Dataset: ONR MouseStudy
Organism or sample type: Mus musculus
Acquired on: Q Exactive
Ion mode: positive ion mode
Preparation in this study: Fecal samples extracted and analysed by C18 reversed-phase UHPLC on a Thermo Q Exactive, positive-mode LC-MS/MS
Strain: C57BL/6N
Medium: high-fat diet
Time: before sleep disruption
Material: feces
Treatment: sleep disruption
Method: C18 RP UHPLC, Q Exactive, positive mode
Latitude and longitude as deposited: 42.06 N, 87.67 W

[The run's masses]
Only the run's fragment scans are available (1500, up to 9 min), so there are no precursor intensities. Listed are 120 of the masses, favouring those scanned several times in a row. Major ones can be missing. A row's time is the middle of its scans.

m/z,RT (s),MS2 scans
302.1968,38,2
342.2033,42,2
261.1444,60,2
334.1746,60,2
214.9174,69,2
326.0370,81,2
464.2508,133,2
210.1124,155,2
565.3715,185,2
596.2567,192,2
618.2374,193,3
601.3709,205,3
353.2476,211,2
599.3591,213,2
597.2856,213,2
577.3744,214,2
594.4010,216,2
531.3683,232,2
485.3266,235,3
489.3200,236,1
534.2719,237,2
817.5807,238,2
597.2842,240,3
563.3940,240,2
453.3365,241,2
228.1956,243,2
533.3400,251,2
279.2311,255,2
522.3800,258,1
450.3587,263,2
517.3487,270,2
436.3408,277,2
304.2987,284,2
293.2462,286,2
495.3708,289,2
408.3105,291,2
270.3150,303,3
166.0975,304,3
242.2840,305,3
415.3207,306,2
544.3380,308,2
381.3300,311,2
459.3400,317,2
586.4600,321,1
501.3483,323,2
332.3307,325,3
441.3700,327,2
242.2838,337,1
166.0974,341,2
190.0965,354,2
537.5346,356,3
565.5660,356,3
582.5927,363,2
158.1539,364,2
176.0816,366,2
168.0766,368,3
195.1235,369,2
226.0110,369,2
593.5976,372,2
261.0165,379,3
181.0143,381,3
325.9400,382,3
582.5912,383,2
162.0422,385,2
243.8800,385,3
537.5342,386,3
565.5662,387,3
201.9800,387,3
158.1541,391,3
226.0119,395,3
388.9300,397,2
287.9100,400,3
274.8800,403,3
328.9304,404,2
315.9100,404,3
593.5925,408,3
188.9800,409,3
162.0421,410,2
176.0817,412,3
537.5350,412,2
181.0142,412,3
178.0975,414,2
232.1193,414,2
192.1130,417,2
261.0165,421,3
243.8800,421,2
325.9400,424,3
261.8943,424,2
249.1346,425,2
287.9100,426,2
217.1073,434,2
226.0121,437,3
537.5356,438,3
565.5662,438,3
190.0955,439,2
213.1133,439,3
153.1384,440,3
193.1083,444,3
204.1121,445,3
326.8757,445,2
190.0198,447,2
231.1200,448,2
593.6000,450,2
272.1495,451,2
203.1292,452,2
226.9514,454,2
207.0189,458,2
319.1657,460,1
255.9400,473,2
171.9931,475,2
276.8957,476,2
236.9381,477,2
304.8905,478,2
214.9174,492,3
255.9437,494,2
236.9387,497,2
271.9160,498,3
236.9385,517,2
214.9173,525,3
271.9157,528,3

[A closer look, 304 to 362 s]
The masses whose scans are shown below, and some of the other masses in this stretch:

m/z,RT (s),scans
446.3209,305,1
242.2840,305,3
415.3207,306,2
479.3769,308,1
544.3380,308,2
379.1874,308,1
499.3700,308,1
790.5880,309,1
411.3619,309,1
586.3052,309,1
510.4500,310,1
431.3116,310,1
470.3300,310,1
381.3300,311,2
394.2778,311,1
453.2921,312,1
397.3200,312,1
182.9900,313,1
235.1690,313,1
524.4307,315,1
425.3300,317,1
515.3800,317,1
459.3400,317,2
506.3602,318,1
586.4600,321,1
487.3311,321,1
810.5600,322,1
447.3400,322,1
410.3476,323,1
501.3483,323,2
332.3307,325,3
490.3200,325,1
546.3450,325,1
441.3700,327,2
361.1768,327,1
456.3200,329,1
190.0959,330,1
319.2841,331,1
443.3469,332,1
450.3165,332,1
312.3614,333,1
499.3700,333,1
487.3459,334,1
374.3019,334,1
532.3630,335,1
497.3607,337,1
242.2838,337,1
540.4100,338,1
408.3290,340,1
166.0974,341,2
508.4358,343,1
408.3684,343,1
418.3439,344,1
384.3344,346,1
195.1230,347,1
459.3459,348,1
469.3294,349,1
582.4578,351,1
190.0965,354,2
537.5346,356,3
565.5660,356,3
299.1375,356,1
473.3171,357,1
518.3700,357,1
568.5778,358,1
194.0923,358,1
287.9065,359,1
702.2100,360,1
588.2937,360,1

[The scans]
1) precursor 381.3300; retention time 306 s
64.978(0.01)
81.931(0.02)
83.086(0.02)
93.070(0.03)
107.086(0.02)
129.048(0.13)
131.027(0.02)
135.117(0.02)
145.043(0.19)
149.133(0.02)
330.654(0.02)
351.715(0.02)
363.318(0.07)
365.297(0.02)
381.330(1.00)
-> Precursor loses H2O to 363.318. By mass alone: 149.133 C11H17+, 135.117 C10H15+, 107.086 C8H11+, 93.070 C7H9+, 83.086 C6H11+.

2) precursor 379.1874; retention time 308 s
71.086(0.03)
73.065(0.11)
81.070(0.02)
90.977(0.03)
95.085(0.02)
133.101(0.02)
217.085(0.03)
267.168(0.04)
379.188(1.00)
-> By mass alone: 133.101 C10H13+, 95.085 C7H11+, 81.070 C6H9+, 71.086 C5H11+. Formula candidates: C19H27N2O6+ 0.08.

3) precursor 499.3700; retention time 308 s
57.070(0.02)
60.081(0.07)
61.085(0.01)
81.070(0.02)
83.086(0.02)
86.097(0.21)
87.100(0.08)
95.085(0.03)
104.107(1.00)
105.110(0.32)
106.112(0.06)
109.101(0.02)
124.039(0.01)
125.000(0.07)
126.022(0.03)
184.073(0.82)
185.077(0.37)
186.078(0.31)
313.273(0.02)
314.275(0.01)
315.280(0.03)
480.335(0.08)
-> By mass alone: 104.107 C5H14NO+, 86.097 C5H12N+, 60.081 C3H10N+.

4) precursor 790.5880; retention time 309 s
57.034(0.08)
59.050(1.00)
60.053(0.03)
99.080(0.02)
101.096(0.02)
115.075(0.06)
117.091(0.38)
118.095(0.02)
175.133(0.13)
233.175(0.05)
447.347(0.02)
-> Likely CC(O)COC(C)COC(C)COC(C)COC(C)COC(C)COC(C)COC(C)COC(C)COC(C)COC(C)COC(C)COC(C)CO (C39H80O14, [M+NH4]+). (p = 0.77). Class: Organooxygen compounds.
Fragment ions: m/z 57.034 C3H5O+; m/z 59.050 C3H7O+; m/z 115.075 C6H11O2+; m/z 117.091 C6H13O2+; m/z 175.133 C9H19O3+; m/z 233.175 C12H25O4+
Chance of each structure for C39H80O14 [M+NH4]+: CC(O)COC(C)COC(C)COC(C)COC(C)COC(C)COC(C)COC(C)COC(C)COC(C)COC(C)COC(C)COC(C)CO 0.77; other 0.23

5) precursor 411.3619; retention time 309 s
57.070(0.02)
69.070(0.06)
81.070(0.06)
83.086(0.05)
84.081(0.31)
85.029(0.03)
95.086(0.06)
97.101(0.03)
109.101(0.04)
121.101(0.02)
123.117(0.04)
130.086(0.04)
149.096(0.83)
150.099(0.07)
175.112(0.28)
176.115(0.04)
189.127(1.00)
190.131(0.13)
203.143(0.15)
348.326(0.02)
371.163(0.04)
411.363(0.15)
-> By mass alone: 95.086 C7H11+, 84.081 C5H10N+, 83.086 C6H11+, 81.070 C6H9+, 69.070 C5H9+.

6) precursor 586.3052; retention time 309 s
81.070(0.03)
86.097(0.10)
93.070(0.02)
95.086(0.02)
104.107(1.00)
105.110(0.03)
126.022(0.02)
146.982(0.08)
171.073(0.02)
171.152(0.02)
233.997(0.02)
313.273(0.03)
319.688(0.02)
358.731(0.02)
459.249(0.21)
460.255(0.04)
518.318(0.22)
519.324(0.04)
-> By mass alone: 104.107 C5H14NO+, 86.097 C5H12N+.

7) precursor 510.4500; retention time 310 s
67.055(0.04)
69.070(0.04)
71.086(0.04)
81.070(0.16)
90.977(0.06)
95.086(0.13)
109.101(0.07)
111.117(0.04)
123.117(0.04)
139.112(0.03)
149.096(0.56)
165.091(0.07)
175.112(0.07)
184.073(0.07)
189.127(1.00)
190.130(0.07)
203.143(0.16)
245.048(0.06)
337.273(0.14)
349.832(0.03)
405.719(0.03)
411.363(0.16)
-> Formula candidates: C31H60NO4+ 0.75. If C31H60NO4+: peaks explained: 411.363 C29H47O+, 337.273 C21H37O3+, 203.143 C14H19O+, 189.127 C13H17O+, 175.112 C12H15O+, 165.091 C10H13O2+, 149.096 C10H13O+, 111.117 C8H15+, 109.101 C8H13+, 95.086 C7H11+, 81.070 C6H9+, 69.070 C5H9+.

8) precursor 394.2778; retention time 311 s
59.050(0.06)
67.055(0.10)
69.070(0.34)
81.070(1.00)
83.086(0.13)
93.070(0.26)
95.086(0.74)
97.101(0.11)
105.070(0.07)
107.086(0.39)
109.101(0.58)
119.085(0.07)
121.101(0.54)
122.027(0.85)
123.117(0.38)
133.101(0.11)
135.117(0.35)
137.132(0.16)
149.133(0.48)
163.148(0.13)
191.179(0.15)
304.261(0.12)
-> [M+H]+ of C23H39NO2S; best candidate, uncertain: S-geranylgeranyl-cysteine, CC(C)=CCCC(C)=CCCC(C)=CCCC(C)=CCSCC(N)C(=O)O. (p = 0.59).
Fragment ions: m/z 59.050 C3H7O+; m/z 67.055 C5H7+; m/z 69.070 C5H9+; m/z 81.070 C6H9+; m/z 83.086 C6H11+; m/z 93.070 C7H9+; m/z 95.086 C7H11+; m/z 97.101 C7H13+; m/z 105.070 C8H9+; m/z 107.086 C8H11+; m/z 109.101 C8H13+; m/z 119.085 C9H11+; m/z 121.101 C9H13+; m/z 122.027 C3H8NO2S+; m/z 123.117 C9H15+; m/z 133.101 C10H13+; m/z 135.117 C10H15+; m/z 137.132 C10H17+; m/z 149.133 C11H17+; m/z 163.148 C12H19+; m/z 191.179 C14H23+
Chance of each structure for C23H39NO2S [M+H]+: S-geranylgeranyl-cysteine, CC(C)=CCCC(C)=CCCC(C)=CCCC(C)=CCSCC(N)C(=O)O 0.59; CC(C)=CCCC(C)=CCC(C=C(C)CCC=C(C)C)SCC(N)C(=O)O 0.06; CC(C)=CCCC(C)=CCCC(C)=CCCC(C)=CCNC(CS)C(=O)O 0.05; CC(C)=CCCC(C)=CCCC(C)=CCCC(C)=CCOC(=O)C(N)CS 0.03; other 0.27

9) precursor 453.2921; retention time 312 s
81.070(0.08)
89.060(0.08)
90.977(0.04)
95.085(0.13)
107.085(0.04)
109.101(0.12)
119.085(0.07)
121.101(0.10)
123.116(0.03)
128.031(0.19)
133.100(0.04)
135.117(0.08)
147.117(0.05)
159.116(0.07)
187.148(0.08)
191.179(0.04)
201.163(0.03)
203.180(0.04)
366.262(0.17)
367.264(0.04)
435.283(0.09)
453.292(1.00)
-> Ion C22H42N2NaO6+, likely [M+Na]+ of C22H42N2O6; structure open. Another ion of the same compound would help confirm this. (p = 0.73).
Fragment ions: m/z 81.070 C6H9+; m/z 95.085 C7H11+; m/z 107.085 C8H11+; m/z 109.101 C8H13+; m/z 119.085 C9H11+; m/z 121.101 C9H13+; m/z 123.116 C9H15+; m/z 128.031 C3H7NNaO3+; m/z 133.100 C10H13+; m/z 135.117 C10H15+; m/z 147.117 C11H15+; m/z 159.116 C12H15+; m/z 187.148 C14H19+; m/z 191.179 C14H23+; m/z 201.163 C15H21+; m/z 203.180 C15H23+; m/z 435.283 C22H40N2NaO5+; m/z 453.292 precursor

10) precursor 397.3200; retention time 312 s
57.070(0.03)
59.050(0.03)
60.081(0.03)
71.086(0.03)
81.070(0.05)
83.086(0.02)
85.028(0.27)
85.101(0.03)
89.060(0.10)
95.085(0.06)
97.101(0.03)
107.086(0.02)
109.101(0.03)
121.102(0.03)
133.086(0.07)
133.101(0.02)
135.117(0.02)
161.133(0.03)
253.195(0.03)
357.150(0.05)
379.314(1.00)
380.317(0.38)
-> By mass alone: 95.085 C7H11+, 89.060 C4H9O2+, 85.028 C4H5O2+, 81.070 C6H9+.

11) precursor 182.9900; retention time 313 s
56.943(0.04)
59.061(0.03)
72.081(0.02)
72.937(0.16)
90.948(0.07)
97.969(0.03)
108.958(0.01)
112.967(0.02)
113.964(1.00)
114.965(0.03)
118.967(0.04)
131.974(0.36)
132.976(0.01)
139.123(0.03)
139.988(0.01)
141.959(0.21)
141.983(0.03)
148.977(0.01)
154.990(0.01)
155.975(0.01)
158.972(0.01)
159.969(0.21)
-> Reads as inorganic or metal-containing ion. (p = 0.80)

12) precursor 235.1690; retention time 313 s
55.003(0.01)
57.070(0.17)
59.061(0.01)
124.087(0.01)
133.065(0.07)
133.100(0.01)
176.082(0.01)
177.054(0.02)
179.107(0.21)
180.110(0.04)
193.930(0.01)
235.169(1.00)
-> Tentatively 3,5-Ditert-butyl-4-hydroxybenzaldehyde, CC(C)(C)c1cc(C=O)cc(C(C)(C)C)c1O or a related isomer (C15H22O2, [M+H]+). (p = 0.54).
Fragment ions: m/z 57.070 C4H9+; m/z 133.065 C9H9O+; m/z 133.100 C10H13+; m/z 179.107 C11H15O2+; m/z 235.169 precursor
Chance of each structure for C15H22O2 [M+H]+: 3,5-Ditert-butyl-4-hydroxybenzaldehyde, CC(C)(C)c1cc(C=O)cc(C(C)(C)C)c1O 0.38; 3,5-Di-tert-butylsalicylaldehyde, CC(C)(C)c1cc(C=O)c(O)c(C(C)(C)C)c1 0.19; 3,5-Di-tert-butylbenzoic acid, CC(C)(C)c1cc(C(=O)O)cc(C(C)(C)C)c1 0.03; other 0.40

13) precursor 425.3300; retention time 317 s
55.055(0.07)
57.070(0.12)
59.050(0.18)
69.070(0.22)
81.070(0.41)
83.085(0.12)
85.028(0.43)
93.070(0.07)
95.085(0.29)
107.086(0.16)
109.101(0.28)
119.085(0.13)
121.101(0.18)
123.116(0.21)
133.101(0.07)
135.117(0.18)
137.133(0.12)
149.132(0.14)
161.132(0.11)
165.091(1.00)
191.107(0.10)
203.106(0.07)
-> By mass alone: 161.132 C12H17+, 149.132 C11H17+, 137.133 C10H17+, 135.117 C10H15+, 133.101 C10H13+, 123.116 C9H15+, 121.101 C9H13+, 119.085 C9H11+, 109.101 C8H13+, 107.086 C8H11+, 95.085 C7H11+, 93.070 C7H9+, 85.028 C4H5O2+, 83.085 C6H11+, 81.070 C6H9+, 69.070 C5H9+, 59.050 C3H7O+, 57.070 C4H9+, 55.055 C4H7+.

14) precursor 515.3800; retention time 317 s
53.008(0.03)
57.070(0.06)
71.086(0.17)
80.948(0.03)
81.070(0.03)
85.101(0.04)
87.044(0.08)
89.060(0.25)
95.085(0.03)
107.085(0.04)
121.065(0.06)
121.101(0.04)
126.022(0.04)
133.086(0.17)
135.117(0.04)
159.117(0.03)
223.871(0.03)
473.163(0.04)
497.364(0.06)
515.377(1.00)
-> Tentative composition C26H51N4O6+. A better scan would help confirm this. (p = 0.67).
Fragment ions: m/z 57.070 C4H9+; m/z 71.086 C5H11+; m/z 81.070 C6H9+; m/z 85.101 C6H13+; m/z 87.044 C4H7O2+; m/z 95.085 C7H11+; m/z 107.085 C8H11+; m/z 121.065 C8H9O+; m/z 121.101 C9H13+; m/z 135.117 C10H15+; m/z 159.117 C12H15+; m/z 515.377 precursor

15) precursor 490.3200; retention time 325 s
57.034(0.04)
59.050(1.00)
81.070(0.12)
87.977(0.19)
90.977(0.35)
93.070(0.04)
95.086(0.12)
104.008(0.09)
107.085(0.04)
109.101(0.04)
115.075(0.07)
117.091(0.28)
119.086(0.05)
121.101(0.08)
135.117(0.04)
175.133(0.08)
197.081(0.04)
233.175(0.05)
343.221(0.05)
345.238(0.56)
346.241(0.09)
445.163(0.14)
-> By mass alone: 121.101 C9H13+, 95.086 C7H11+, 81.070 C6H9+, 59.050 C3H7O+.

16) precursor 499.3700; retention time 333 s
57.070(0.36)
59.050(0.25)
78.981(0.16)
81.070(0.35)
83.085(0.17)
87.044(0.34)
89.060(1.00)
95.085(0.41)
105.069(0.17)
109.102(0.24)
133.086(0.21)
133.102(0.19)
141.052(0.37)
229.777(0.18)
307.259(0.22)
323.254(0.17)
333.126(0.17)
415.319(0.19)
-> By mass alone: 133.102 C10H13+, 109.102 C8H13+, 105.069 C8H9+, 95.085 C7H11+, 89.060 C4H9O2+, 87.044 C4H7O2+, 83.085 C6H11+, 81.070 C6H9+, 59.050 C3H7O+, 57.070 C4H9+.

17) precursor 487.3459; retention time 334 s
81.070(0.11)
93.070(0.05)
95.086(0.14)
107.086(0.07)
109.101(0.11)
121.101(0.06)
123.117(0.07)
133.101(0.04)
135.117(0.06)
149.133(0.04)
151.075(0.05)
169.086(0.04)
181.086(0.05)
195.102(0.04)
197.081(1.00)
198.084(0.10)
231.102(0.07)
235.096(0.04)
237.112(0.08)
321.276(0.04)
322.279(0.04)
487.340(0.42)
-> By mass alone: 135.117 C10H15+, 123.117 C9H15+, 121.101 C9H13+, 109.101 C8H13+, 107.086 C8H11+, 95.086 C7H11+, 93.070 C7H9+, 81.070 C6H9+.

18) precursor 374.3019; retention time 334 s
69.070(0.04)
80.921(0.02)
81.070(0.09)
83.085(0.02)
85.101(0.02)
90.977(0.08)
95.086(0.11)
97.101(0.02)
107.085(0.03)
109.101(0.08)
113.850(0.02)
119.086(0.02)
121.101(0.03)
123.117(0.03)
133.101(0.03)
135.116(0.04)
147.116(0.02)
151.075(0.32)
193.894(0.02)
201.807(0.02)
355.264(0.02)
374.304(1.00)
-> Ion C22H41NNaO2+, likely [M+Na]+ of C22H41NO2; structure open. Another ion of the same compound would help confirm this. (p = 0.72).
Fragment ions: m/z 69.070 C5H9+; m/z 81.070 C6H9+; m/z 83.085 C6H11+; m/z 85.101 C6H13+; m/z 95.086 C7H11+; m/z 97.101 C7H13+; m/z 107.085 C8H11+; m/z 109.101 C8H13+; m/z 119.086 C9H11+; m/z 121.101 C9H13+; m/z 123.117 C9H15+; m/z 133.101 C10H13+; m/z 135.116 C10H15+; m/z 147.116 C11H15+; m/z 151.075 C9H11O2+; m/z 374.304 precursor

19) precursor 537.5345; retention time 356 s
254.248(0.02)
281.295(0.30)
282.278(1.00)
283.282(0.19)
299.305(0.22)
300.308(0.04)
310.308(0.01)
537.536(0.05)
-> Tentatively N-[2-(hexadecanoylamino)ethyl]hexadecanamide, CCCCCCCCCCCCCCCC(=O)NCCNC(=O)CCCCCCCCCCCCCCC or a related isomer (C34H68N2O2, [M+H]+). (p = 0.68). Class: Fatty Acyls.
Fragment ions: m/z 281.295 C18H37N2+; m/z 282.278 C18H36NO+; m/z 299.305 C18H39N2O+; m/z 537.536 precursor

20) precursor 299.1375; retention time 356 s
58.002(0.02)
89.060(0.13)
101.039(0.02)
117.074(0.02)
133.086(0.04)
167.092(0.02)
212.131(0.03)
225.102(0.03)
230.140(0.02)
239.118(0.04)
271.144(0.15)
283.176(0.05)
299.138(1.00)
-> Tentative composition C17H19N2O3+. (p = 0.82).
Fragment ions: m/z 101.039 C8H5+; m/z 212.131 C14H16N2+•; m/z 225.102 C14H13N2O+; m/z 230.140 C14H18N2O+•; m/z 239.118 C15H15N2O+; m/z 271.144 C16H19N2O2+; m/z 299.138 precursor

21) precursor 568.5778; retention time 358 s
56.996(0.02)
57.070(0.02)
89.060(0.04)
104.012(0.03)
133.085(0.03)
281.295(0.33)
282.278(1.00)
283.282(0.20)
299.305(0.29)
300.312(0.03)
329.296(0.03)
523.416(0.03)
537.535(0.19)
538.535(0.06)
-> Tentatively N-[2-(hexadecanoylamino)ethyl]heptadecanamide, CCCCCCCCCCCCCCCCC(=O)NCCNC(=O)CCCCCCCCCCCCCCC or a related isomer (C35H70N2O2, [M+NH4]+). (p = 0.60).
Fragment ions: m/z 281.295 C18H37N2+; m/z 282.278 C18H36NO+; m/z 299.305 C18H39N2O+; m/z 537.535 C34H69N2O2+

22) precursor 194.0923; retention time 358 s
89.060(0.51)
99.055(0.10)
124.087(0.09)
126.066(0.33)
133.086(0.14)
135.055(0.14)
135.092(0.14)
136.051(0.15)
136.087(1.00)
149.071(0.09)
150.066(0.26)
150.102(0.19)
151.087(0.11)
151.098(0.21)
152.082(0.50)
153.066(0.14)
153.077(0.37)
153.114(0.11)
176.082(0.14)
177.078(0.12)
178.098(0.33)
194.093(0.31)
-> Ion C9H12N3O2+, likely [M+H]+ of C9H11N3O2; structure open. (p = 0.88).
Fragment ions: m/z 99.055 C4H7N2O+; m/z 124.087 C6H10N3+; m/z 126.066 C5H8N3O+; m/z 135.055 C7H7N2O+; m/z 135.092 C8H11N2+; m/z 136.051 C6H6N3O+; m/z 136.087 C7H10N3+; m/z 149.071 C8H9N2O+; m/z 150.066 C7H8N3O+; m/z 150.102 C8H12N3+; m/z 151.087 C8H11N2O+; m/z 152.082 C7H10N3O+; m/z 153.066 C7H9N2O2+; m/z 176.082 C9H10N3O+; m/z 194.093 precursor
Chance of each structure for C9H11N3O2 [M+H]+: CC(=O)Nc1cccc(NC(C)=O)n1 0.06; CC(=O)Nc1[nH]c(=O)ncc1C1CC1 (in silico) 0.05; other 0.89

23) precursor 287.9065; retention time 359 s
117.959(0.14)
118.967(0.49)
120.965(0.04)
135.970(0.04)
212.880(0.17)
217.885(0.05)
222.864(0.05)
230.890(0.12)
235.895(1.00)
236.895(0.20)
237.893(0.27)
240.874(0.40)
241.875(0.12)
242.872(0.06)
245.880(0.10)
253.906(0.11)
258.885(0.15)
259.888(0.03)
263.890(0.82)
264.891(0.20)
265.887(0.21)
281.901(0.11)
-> Reads as inorganic or metal-containing ion. (p = 0.80)

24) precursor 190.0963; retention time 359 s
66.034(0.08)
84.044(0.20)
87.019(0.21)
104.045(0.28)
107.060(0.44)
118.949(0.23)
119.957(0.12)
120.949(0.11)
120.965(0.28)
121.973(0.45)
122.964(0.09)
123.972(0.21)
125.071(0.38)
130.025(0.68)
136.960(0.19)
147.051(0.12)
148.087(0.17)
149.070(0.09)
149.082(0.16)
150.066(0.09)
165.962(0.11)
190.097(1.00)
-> Ion C10H12N3O+, likely [M+H]+ of C10H11N3O; structure open. Much of the strong signal is not assigned to this ion.

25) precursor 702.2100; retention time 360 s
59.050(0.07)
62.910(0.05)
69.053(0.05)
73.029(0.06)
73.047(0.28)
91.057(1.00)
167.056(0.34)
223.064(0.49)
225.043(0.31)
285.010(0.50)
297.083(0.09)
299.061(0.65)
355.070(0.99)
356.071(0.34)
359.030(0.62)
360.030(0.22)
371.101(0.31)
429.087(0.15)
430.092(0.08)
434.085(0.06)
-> Reads as siloxane background ion. (p = 0.95)

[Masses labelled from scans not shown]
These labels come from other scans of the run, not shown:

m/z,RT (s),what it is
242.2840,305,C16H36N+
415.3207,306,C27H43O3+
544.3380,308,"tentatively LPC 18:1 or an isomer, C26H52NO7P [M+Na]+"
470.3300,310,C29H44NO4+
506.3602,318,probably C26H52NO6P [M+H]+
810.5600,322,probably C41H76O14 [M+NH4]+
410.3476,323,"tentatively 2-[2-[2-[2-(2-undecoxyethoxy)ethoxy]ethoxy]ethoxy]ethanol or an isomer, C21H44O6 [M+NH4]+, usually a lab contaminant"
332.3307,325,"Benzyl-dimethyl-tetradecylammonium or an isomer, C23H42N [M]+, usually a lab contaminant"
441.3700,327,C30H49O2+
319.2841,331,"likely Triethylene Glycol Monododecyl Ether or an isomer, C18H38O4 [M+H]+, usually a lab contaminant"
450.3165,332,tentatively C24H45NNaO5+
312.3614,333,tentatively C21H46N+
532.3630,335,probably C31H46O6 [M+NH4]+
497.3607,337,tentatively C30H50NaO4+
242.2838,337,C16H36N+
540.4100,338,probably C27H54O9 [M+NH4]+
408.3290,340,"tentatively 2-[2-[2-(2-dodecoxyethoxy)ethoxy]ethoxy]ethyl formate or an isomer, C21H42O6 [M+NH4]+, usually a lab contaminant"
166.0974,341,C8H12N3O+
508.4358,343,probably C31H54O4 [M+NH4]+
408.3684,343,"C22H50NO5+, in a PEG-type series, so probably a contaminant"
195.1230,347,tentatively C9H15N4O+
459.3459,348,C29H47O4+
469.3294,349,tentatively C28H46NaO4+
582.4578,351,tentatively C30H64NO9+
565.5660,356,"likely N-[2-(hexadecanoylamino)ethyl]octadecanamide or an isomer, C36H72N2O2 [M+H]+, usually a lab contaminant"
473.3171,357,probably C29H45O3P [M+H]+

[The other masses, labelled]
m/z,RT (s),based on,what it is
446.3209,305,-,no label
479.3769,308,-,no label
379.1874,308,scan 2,no label
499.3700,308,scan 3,no label
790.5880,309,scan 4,"likely CC(O)COC(C)COC(C)COC(C)COC(C)COC(C)COC(C)COC(C)COC(C)COC(C)COC(C)COC(C)COC(C)CO, C39H80O14 [M+NH4]+, usually a lab contaminant"
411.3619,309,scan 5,no label
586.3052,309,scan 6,no label
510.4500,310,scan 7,no label
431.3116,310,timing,probably [M+H]+ of the molecule that gives 453.2921 (C22H42N2O6)
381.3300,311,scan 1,no label
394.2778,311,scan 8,"tentatively S-geranylgeranyl-cysteine, C23H39NO2S [M+H]+"
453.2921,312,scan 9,probably C22H42N2O6 [M+Na]+
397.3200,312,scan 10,no label
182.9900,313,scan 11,probably an inorganic or metal-containing ion
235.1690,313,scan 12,"tentatively 3,5-Ditert-butyl-4-hydroxybenzaldehyde or an isomer, C15H22O2 [M+H]+, usually a lab contaminant"
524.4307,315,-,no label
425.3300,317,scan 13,no label
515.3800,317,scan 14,tentatively C26H51N4O6+
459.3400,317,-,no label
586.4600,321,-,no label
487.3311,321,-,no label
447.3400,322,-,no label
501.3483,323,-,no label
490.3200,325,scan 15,no label
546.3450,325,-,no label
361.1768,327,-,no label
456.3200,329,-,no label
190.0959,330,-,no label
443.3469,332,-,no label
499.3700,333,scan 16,no label
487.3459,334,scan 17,no label
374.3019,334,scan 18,probably C22H41NO2 [M+Na]+
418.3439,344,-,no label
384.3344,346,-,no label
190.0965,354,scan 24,probably C10H11N3O [M+H]+ (the spectrum may be mixed)
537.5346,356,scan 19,"tentatively N-[2-(hexadecanoylamino)ethyl]hexadecanamide or an isomer, C34H68N2O2 [M+H]+, usually a lab contaminant"
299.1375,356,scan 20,tentatively C17H19N2O3+
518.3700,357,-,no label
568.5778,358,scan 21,"tentatively N-[2-(hexadecanoylamino)ethyl]heptadecanamide or an isomer, C35H70N2O2 [M+NH4]+, usually a lab contaminant"
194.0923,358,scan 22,probably C9H11N3O2 [M+H]+
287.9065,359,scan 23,probably an inorganic or metal-containing ion
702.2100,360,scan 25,probably a siloxane background ion
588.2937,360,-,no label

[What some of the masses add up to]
- At 312 s, 2 masses probably come from one molecule, C22H42N2O6: 453.2921 [M+Na]+ and 431.3116 [M+H]+.